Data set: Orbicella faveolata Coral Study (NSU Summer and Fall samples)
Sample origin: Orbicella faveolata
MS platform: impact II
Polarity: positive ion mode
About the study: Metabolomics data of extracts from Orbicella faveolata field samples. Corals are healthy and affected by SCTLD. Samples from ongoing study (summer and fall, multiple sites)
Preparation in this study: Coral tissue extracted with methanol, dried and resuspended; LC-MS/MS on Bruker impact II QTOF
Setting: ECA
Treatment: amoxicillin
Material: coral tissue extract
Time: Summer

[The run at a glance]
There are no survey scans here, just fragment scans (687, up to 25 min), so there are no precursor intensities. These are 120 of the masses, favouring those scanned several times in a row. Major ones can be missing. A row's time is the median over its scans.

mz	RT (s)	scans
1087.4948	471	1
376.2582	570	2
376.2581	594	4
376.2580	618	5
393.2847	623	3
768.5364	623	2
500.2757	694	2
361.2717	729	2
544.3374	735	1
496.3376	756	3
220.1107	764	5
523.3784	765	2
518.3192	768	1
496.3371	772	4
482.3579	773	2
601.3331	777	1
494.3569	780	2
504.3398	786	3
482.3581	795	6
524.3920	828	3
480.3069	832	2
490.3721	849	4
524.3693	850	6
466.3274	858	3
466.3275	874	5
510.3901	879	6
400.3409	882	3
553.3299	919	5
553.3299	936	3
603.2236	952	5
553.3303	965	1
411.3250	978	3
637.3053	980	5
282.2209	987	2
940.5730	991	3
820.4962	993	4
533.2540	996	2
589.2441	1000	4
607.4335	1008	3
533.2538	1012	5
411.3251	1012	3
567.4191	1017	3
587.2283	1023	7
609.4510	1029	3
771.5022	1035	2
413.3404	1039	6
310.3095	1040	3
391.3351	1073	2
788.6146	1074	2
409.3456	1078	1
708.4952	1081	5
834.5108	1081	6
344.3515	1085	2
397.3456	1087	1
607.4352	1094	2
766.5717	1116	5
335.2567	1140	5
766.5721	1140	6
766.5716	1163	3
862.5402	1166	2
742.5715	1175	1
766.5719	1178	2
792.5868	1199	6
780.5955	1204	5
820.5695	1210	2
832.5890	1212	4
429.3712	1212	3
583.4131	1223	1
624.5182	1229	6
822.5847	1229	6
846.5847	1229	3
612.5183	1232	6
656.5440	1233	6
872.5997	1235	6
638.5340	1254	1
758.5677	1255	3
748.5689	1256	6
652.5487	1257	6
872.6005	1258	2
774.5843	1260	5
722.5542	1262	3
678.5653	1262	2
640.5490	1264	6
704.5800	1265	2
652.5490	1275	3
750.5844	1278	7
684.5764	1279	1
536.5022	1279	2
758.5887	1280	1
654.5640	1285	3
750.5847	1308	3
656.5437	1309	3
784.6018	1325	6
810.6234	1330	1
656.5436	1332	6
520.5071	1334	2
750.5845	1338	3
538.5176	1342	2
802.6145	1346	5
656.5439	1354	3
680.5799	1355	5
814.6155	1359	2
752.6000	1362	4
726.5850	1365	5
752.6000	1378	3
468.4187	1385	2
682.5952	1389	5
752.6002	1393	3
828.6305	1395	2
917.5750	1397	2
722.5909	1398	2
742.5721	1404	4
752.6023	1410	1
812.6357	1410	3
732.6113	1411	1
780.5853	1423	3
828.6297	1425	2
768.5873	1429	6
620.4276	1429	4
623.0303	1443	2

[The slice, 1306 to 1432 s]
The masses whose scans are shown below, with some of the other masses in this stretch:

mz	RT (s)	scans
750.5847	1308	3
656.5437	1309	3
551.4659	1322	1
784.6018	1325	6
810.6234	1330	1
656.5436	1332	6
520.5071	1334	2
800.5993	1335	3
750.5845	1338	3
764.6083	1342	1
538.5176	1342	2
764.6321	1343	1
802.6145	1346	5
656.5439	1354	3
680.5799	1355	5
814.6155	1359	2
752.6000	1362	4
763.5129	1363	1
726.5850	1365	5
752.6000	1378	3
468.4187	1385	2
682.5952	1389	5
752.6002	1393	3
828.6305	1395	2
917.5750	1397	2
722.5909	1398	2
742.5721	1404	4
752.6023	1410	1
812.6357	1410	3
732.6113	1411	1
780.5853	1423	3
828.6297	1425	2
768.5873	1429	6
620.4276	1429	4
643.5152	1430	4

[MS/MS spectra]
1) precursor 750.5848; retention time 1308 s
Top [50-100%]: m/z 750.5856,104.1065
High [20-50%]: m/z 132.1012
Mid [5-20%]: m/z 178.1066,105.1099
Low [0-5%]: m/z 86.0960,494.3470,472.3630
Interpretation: Composition C44H80NO8+; not identified further. (p = 0.99).
Peaks:
- 86.0960 = C5H12N+
- 104.1065 = C5H14NO+
- 132.1012 = C6H14NO2+
- 178.1066 = C7H16NO4+
- 750.5856 = C44H80NO8+ (precursor)

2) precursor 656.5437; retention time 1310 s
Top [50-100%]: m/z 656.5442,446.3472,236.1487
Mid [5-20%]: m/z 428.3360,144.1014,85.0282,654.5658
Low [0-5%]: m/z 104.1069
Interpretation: Lipid: DGTS 28:0 (C38H73NO7, [M+H]+).
Peaks:
- 85.0282 = C4H5O2+
- 144.1014 = C7H14NO2+
- 236.1487 = C10H22NO5+
- 428.3360 = C24H46NO5+
- 446.3472 = C24H48NO6+
- 656.5442 = C38H74NO7+ (precursor)

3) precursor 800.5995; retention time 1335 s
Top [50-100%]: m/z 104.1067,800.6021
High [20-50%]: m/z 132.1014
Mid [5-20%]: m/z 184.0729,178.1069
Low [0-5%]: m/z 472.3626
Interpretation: Tentative composition C48H82NO8+.
Peaks:
- 104.1067 = C5H14NO+
- 132.1014 = C6H14NO2+
- 178.1069 = C7H16NO4+
- 800.6021 = C48H82NO8+ (precursor)

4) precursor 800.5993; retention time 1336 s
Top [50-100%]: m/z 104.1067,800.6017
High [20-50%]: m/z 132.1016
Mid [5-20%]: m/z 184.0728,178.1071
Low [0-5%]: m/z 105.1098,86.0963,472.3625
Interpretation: Tentative composition C48H82NO8+.
Peaks:
- 86.0963 = C5H12N+
- 104.1067 = C5H14NO+
- 132.1016 = C6H14NO2+
- 178.1071 = C7H16NO4+
- 800.6017 = C48H82NO8+ (precursor)

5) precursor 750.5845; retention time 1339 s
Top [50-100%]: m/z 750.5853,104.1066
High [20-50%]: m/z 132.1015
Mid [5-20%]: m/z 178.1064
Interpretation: Composition C44H80NO8+; not identified further. (p = 0.99).
Peaks:
- 104.1066 = C5H14NO+
- 132.1015 = C6H14NO2+
- 178.1064 = C7H16NO4+
- 750.5853 = C44H80NO8+ (precursor)

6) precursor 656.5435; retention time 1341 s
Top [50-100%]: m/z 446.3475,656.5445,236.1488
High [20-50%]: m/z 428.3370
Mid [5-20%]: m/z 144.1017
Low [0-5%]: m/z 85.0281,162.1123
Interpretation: [M+H]+ of DGTS 28:0, C38H73NO7 (rule-based lipid annotation).
Peaks:
- 85.0281 = C4H5O2+
- 144.1017 = C7H14NO2+
- 236.1488 = C10H22NO5+
- 428.3370 = C24H46NO5+
- 446.3475 = C24H48NO6+
- 656.5445 = C38H74NO7+ (precursor)

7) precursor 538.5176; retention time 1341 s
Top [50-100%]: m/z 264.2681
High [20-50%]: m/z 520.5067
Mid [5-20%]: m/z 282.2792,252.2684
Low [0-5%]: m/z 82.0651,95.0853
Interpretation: Cer 18:1;O2/16:0, C34H67NO3, [M+H]+; ceramide by its class-specific fragments.
Peaks:
- 252.2684 = C17H34N+
- 264.2681 = C18H34N+
- 282.2792 = C18H36NO+
- 520.5067 = C34H66NO2+ loss of H2O

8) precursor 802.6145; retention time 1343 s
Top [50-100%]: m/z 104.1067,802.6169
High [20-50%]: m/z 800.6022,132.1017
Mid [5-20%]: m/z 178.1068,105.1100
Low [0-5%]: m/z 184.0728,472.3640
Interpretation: Likely formula C48H83NO8 ([M+H]+, ion C48H84NO8+). (p = 0.96). Likely class: Glycerolipids.
Peaks:
- 104.1067 = C5H14NO+
- 132.1017 = C6H14NO2+
- 178.1068 = C7H16NO4+
- 802.6169 = C48H84NO8+ (precursor)

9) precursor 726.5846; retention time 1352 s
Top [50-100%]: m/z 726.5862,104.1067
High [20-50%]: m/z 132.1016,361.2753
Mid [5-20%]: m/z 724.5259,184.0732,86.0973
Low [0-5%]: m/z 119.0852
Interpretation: Likely formula C42H79NO8 ([M+H]+, ion C42H80NO8+). (p = 0.96).
Peaks:
- 104.1067 = C5H14NO+
- 119.0852 = C9H11+
- 132.1016 = C6H14NO2+
- 361.2753 = C26H35N+•
- 726.5862 = C42H80NO8+ (precursor)

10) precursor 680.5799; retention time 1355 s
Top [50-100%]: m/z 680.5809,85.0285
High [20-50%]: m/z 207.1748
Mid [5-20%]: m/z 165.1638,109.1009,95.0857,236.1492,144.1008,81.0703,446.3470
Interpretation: By mass alone: 165.1638 C12H21+, 109.1009 C8H13+, 95.0857 C7H11+, 85.0285 C4H5O2+, 81.0703 C6H9+.

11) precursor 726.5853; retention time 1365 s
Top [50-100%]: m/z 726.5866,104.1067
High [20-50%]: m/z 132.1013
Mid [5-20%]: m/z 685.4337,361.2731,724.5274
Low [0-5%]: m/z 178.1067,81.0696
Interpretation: Likely formula C42H79NO8 ([M+H]+, ion C42H80NO8+). This scan alone may not settle the call. (p = 0.91).
Peaks:
- 81.0696 = C6H9+
- 104.1067 = C5H14NO+
- 132.1013 = C6H14NO2+
- 178.1067 = C7H16NO4+
- 361.2731 = C23H37O3+
- 726.5866 = C42H80NO8+ (precursor)

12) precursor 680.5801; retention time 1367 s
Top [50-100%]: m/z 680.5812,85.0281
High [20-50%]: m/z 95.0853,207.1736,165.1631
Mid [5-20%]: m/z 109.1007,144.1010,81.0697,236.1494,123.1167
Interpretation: Level 4: C41H78NO6+.
Peaks:
- 81.0697 = C6H9+
- 85.0281 = C4H5O2+
- 95.0853 = C7H11+
- 109.1007 = C8H13+
- 123.1167 = C9H15+
- 165.1631 = C12H21+
- 207.1736 = C14H23O+
- 236.1494 = C10H22NO5+
- 680.5812 = C41H78NO6+ (precursor)

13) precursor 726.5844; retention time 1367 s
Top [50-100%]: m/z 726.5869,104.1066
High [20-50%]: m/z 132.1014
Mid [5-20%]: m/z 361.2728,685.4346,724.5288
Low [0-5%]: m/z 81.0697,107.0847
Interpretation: Likely formula C42H79NO8 ([M+H]+, ion C42H80NO8+). This scan alone may not settle the call. (p = 0.91).
Peaks:
- 104.1066 = C5H14NO+
- 132.1014 = C6H14NO2+
- 361.2728 = C23H37O3+
- 726.5869 = C42H80NO8+ (precursor)

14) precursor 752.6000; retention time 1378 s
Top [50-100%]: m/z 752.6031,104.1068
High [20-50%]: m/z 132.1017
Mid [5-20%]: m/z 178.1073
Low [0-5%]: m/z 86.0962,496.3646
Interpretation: Tentative composition C44H82NO8+.
Peaks:
- 104.1068 = C5H14NO+
- 132.1017 = C6H14NO2+
- 178.1073 = C7H16NO4+
- 752.6031 = C44H82NO8+ (precursor)

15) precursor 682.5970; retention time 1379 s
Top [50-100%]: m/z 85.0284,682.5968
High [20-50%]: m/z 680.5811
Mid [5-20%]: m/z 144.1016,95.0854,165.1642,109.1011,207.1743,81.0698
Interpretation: By mass alone: 144.1016 C7H14NO2+, 109.1011 C8H13+, 95.0854 C7H11+, 85.0284 C4H5O2+, 81.0698 C6H9+. Formula candidates: C41H80NO6+, score 0.39.

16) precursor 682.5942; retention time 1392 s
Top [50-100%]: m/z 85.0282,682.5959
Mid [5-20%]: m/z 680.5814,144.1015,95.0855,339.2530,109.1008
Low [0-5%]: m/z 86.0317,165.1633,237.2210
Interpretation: The ion is best explained as C41H80NO6+.
Peaks:
- 85.0282 = C4H5O2+
- 95.0855 = C7H11+
- 109.1008 = C8H13+
- 165.1633 = C12H21+
- 339.2530 = C20H35O4+
- 682.5959 = C41H80NO6+ (precursor)

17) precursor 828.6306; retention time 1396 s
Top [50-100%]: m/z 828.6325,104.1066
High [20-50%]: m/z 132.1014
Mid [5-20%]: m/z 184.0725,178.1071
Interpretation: Tentative composition C50H86NO8+.
Peaks:
- 104.1066 = C5H14NO+
- 132.1014 = C6H14NO2+
- 178.1071 = C7H16NO4+
- 828.6325 = C50H86NO8+ (precursor)

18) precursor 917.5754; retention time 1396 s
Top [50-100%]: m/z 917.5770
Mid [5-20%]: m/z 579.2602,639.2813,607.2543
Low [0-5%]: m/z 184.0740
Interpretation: Tentatively C=Cc1c(C)c2cc3nc(c4c5nc(cc6[nH]c(cc1[nH]2)c(C)c6CC)C(C)=C5C(=O)OC4(OC)C(=O)OC)C(CCC(=O)OCC=C(C)CCCC(C)CCCC(C)CCCC(C)C)C3C or a related isomer (C56H76N4O7, [M+H]+). (p = 0.51). Likely class: Tetrapyrroles and derivatives.
Peaks:
- 579.2602 = C34H35N4O5+
- 607.2543 = C35H35N4O6+
- 639.2813 = C36H39N4O7+
- 917.5770 = C56H77N4O7+ (precursor)
Structure candidates for C56H76N4O7 [M+H]+, most likely first:
- C=Cc1c(C)c2cc3nc(c4c5nc(cc6[nH]c(cc1[nH]2)c(C)c6CC)C(C)=C5C(=O)OC4(OC)C(=O)OC)C(CCC(=O)OCC=C(C)CCCC(C)CCCC(C)CCCC(C)C)C3C 23%
- C=Cc1c2[nH]c(c1C)C=C1N=C(C(=C(O)C(=O)OC)C3=NC(=CC4=NC(=C2)C(C)=C4CC)C(C)=C3C(=O)OC)C(CCC(=O)OCC=C(C)CCCC(C)CCCC(C)CCCC(C)C)C1C 23%
- C=CC1=C(C)C2=NC1=CC1=NC(=CC3=C(C)C4=C(O)C(OOC)(C(=O)OC)C(=C5NC(=C2)C(C)C5CCC(=O)OCC=C(C)CCCC(C)CCCC(C)CCCC(C)C)C4=N3)C(CC)=C1C 3%
- other 51%

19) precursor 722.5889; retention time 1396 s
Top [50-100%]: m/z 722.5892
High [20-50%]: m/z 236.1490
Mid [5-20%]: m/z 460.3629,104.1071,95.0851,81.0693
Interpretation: Formula candidates: C43H80NO7+, score 0.82. If right, neutral C43H79NO7, [M+H]+. Assuming C43H80NO7+: peaks explained: 460.3629 C25H50NO6+, 236.1490 C10H22NO5+, 104.1071 C5H14NO+, 95.0851 C7H11+, 81.0693 C6H9+.

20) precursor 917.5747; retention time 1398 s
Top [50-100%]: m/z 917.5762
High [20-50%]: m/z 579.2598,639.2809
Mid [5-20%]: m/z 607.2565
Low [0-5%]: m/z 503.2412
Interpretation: Tentatively C=Cc1c(C)c2cc3nc(c4c5nc(cc6[nH]c(cc1[nH]2)c(C)c6CC)C(C)=C5C(=O)OC4(OC)C(=O)OC)C(CCC(=O)OCC=C(C)CCCC(C)CCCC(C)CCCC(C)C)C3C or a related isomer (C56H76N4O7, [M+H]+). (p = 0.51).
Peaks:
- 503.2412 = C31H35O6+
- 579.2598 = C34H35N4O5+
- 607.2565 = C37H37NO7+•
- 639.2809 = C36H39N4O7+
- 917.5762 = C56H77N4O7+ (precursor)
Structure candidates for C56H76N4O7 [M+H]+, most likely first:
- C=Cc1c(C)c2cc3nc(c4c5nc(cc6[nH]c(cc1[nH]2)c(C)c6CC)C(C)=C5C(=O)OC4(OC)C(=O)OC)C(CCC(=O)OCC=C(C)CCCC(C)CCCC(C)CCCC(C)C)C3C 24%
- C=Cc1c2[nH]c(c1C)C=C1N=C(C(=C(O)C(=O)OC)C3=NC(=CC4=NC(=C2)C(C)=C4CC)C(C)=C3C(=O)OC)C(CCC(=O)OCC=C(C)CCCC(C)CCCC(C)CCCC(C)C)C1C 24%
- other 52%

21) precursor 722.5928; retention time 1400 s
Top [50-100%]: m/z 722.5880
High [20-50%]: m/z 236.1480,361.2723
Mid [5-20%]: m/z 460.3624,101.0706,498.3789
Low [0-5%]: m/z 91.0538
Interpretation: By mass alone: 101.0706 C4H9N2O+, 91.0538 C7H7+.

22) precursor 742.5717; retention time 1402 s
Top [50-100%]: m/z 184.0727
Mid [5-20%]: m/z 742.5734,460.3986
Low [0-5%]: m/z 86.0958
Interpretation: Likely formula C42H80NO7P ([M+H]+, ion C42H81NO7P+). (p = 0.93).
Peaks:
- 184.0727 = C5H15NO4P+
- 742.5734 = C42H81NO7P+ (precursor)

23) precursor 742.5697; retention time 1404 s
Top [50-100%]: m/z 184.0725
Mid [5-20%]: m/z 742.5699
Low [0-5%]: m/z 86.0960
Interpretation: Likely formula C42H80NO7P ([M+H]+, ion C42H81NO7P+). (p = 0.83).
Peaks:
- 184.0725 = C5H15NO4P+
- 742.5699 = C42H81NO7P+ (precursor)

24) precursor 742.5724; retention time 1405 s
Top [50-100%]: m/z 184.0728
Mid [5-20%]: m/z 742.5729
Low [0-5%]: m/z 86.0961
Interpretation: Likely formula C42H80NO7P ([M+H]+, ion C42H81NO7P+). (p = 0.83).
Peaks:
- 86.0961 = C5H12N+
- 184.0728 = C5H15NO4P+
- 742.5729 = C42H81NO7P+ (precursor)

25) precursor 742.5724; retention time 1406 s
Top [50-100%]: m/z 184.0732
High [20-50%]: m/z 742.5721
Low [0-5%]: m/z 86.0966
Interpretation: Likely formula C42H80NO7P ([M+H]+, ion C42H81NO7P+). (p = 0.83).
Peaks:
- 86.0966 = C5H12N+
- 184.0732 = C5H15NO4P+
- 742.5721 = C42H81NO7P+ (precursor)

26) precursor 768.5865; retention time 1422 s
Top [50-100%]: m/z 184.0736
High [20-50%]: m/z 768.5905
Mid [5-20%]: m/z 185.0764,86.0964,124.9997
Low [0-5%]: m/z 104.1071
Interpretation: [M+H]+ of PC O-36:4, C44H82NO7P (rule-based lipid annotation).
Peaks:
- 86.0964 = C5H12N+
- 124.9997 = C2H6O4P+
- 184.0736 = C5H15NO4P+
- 768.5905 = C44H83NO7P+ (precursor)

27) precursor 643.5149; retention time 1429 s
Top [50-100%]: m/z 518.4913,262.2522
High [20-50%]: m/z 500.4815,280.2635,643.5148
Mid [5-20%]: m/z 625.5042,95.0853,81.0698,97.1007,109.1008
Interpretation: Likely formula C36H71N2O5P ([M+H]+, ion C36H72N2O5P+). (p = 0.73).
Peaks:
- 81.0698 = C6H9+
- 95.0853 = C7H11+
- 97.1007 = C7H13+
- 109.1008 = C8H13+
- 262.2522 = C18H32N+
- 280.2635 = C18H34NO+
- 500.4815 = C34H62NO+
- 518.4913 = C34H64NO2+
- 625.5042 = C36H70N2O4P+ loss of H2O
- 643.5148 = C36H72N2O5P+ (precursor)
Structure candidates for C36H71N2O5P [M+H]+, most likely first:
- CCCCCCCCCC=CCCC=CC(O)C(COP(=O)(O)CCN)NC(=O)CCCCCCCCCCCCCCC 35%
- other 65%

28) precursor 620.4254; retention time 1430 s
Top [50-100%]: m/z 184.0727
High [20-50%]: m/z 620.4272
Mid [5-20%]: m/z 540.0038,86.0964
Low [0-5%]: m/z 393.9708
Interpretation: Probably PC 24:1, C32H62NO8P, as [M+H]+. (p = 0.90).
Peaks:
- 86.0964 = C5H12N+
- 184.0727 = C5H15NO4P+
- 620.4272 = C32H63NO8P+ (precursor)

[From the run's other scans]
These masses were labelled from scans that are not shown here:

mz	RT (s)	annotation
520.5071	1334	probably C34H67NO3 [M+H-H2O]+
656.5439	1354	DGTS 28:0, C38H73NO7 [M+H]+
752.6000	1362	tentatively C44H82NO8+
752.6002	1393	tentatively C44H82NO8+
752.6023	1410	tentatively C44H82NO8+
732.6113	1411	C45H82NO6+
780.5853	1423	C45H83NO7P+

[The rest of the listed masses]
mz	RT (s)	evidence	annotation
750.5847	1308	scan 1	C44H80NO8+
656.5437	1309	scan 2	DGTS 28:0, C38H73NO7 [M+H]+
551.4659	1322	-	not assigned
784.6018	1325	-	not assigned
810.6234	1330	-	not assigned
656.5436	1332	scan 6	DGTS 28:0, C38H73NO7 [M+H]+
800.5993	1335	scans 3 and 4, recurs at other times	tentatively C48H82NO8+ (perhaps background, or a peak's tail)
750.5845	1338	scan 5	C44H80NO8+
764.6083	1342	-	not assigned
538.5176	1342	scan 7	Cer 18:1;O2/16:0, C34H67NO3 [M+H]+
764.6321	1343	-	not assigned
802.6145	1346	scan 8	probably C48H83NO8 [M+H]+
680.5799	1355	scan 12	C41H78NO6+
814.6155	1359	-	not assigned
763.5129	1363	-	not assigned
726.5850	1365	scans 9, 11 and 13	probably C42H79NO8 [M+H]+
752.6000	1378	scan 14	tentatively C44H82NO8+
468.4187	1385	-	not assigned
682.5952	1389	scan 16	C41H80NO6+
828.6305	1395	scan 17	tentatively C50H86NO8+
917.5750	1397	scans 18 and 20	tentatively C=Cc1c(C)c2cc3nc(c4c5nc(cc6[nH]c(cc1[nH]2)c(C)c6CC)C(C)=C5C(=O)OC4(OC)C(=O)OC)C(CCC(=O)OCC=C(C)CCCC(C)CCCC(C)CCCC(C)C)C3C or an isomer, C56H76N4O7 [M+H]+
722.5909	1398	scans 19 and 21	not assigned
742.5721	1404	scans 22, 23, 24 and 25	probably C42H80NO7P [M+H]+
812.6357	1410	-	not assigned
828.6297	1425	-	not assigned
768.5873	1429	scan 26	PC O-36:4, C44H82NO7P [M+H]+
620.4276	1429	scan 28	likely PC 24:1, C32H62NO8P [M+H]+
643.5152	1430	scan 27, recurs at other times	probably C36H71N2O5P [M+H]+ (perhaps background, or a peak's tail)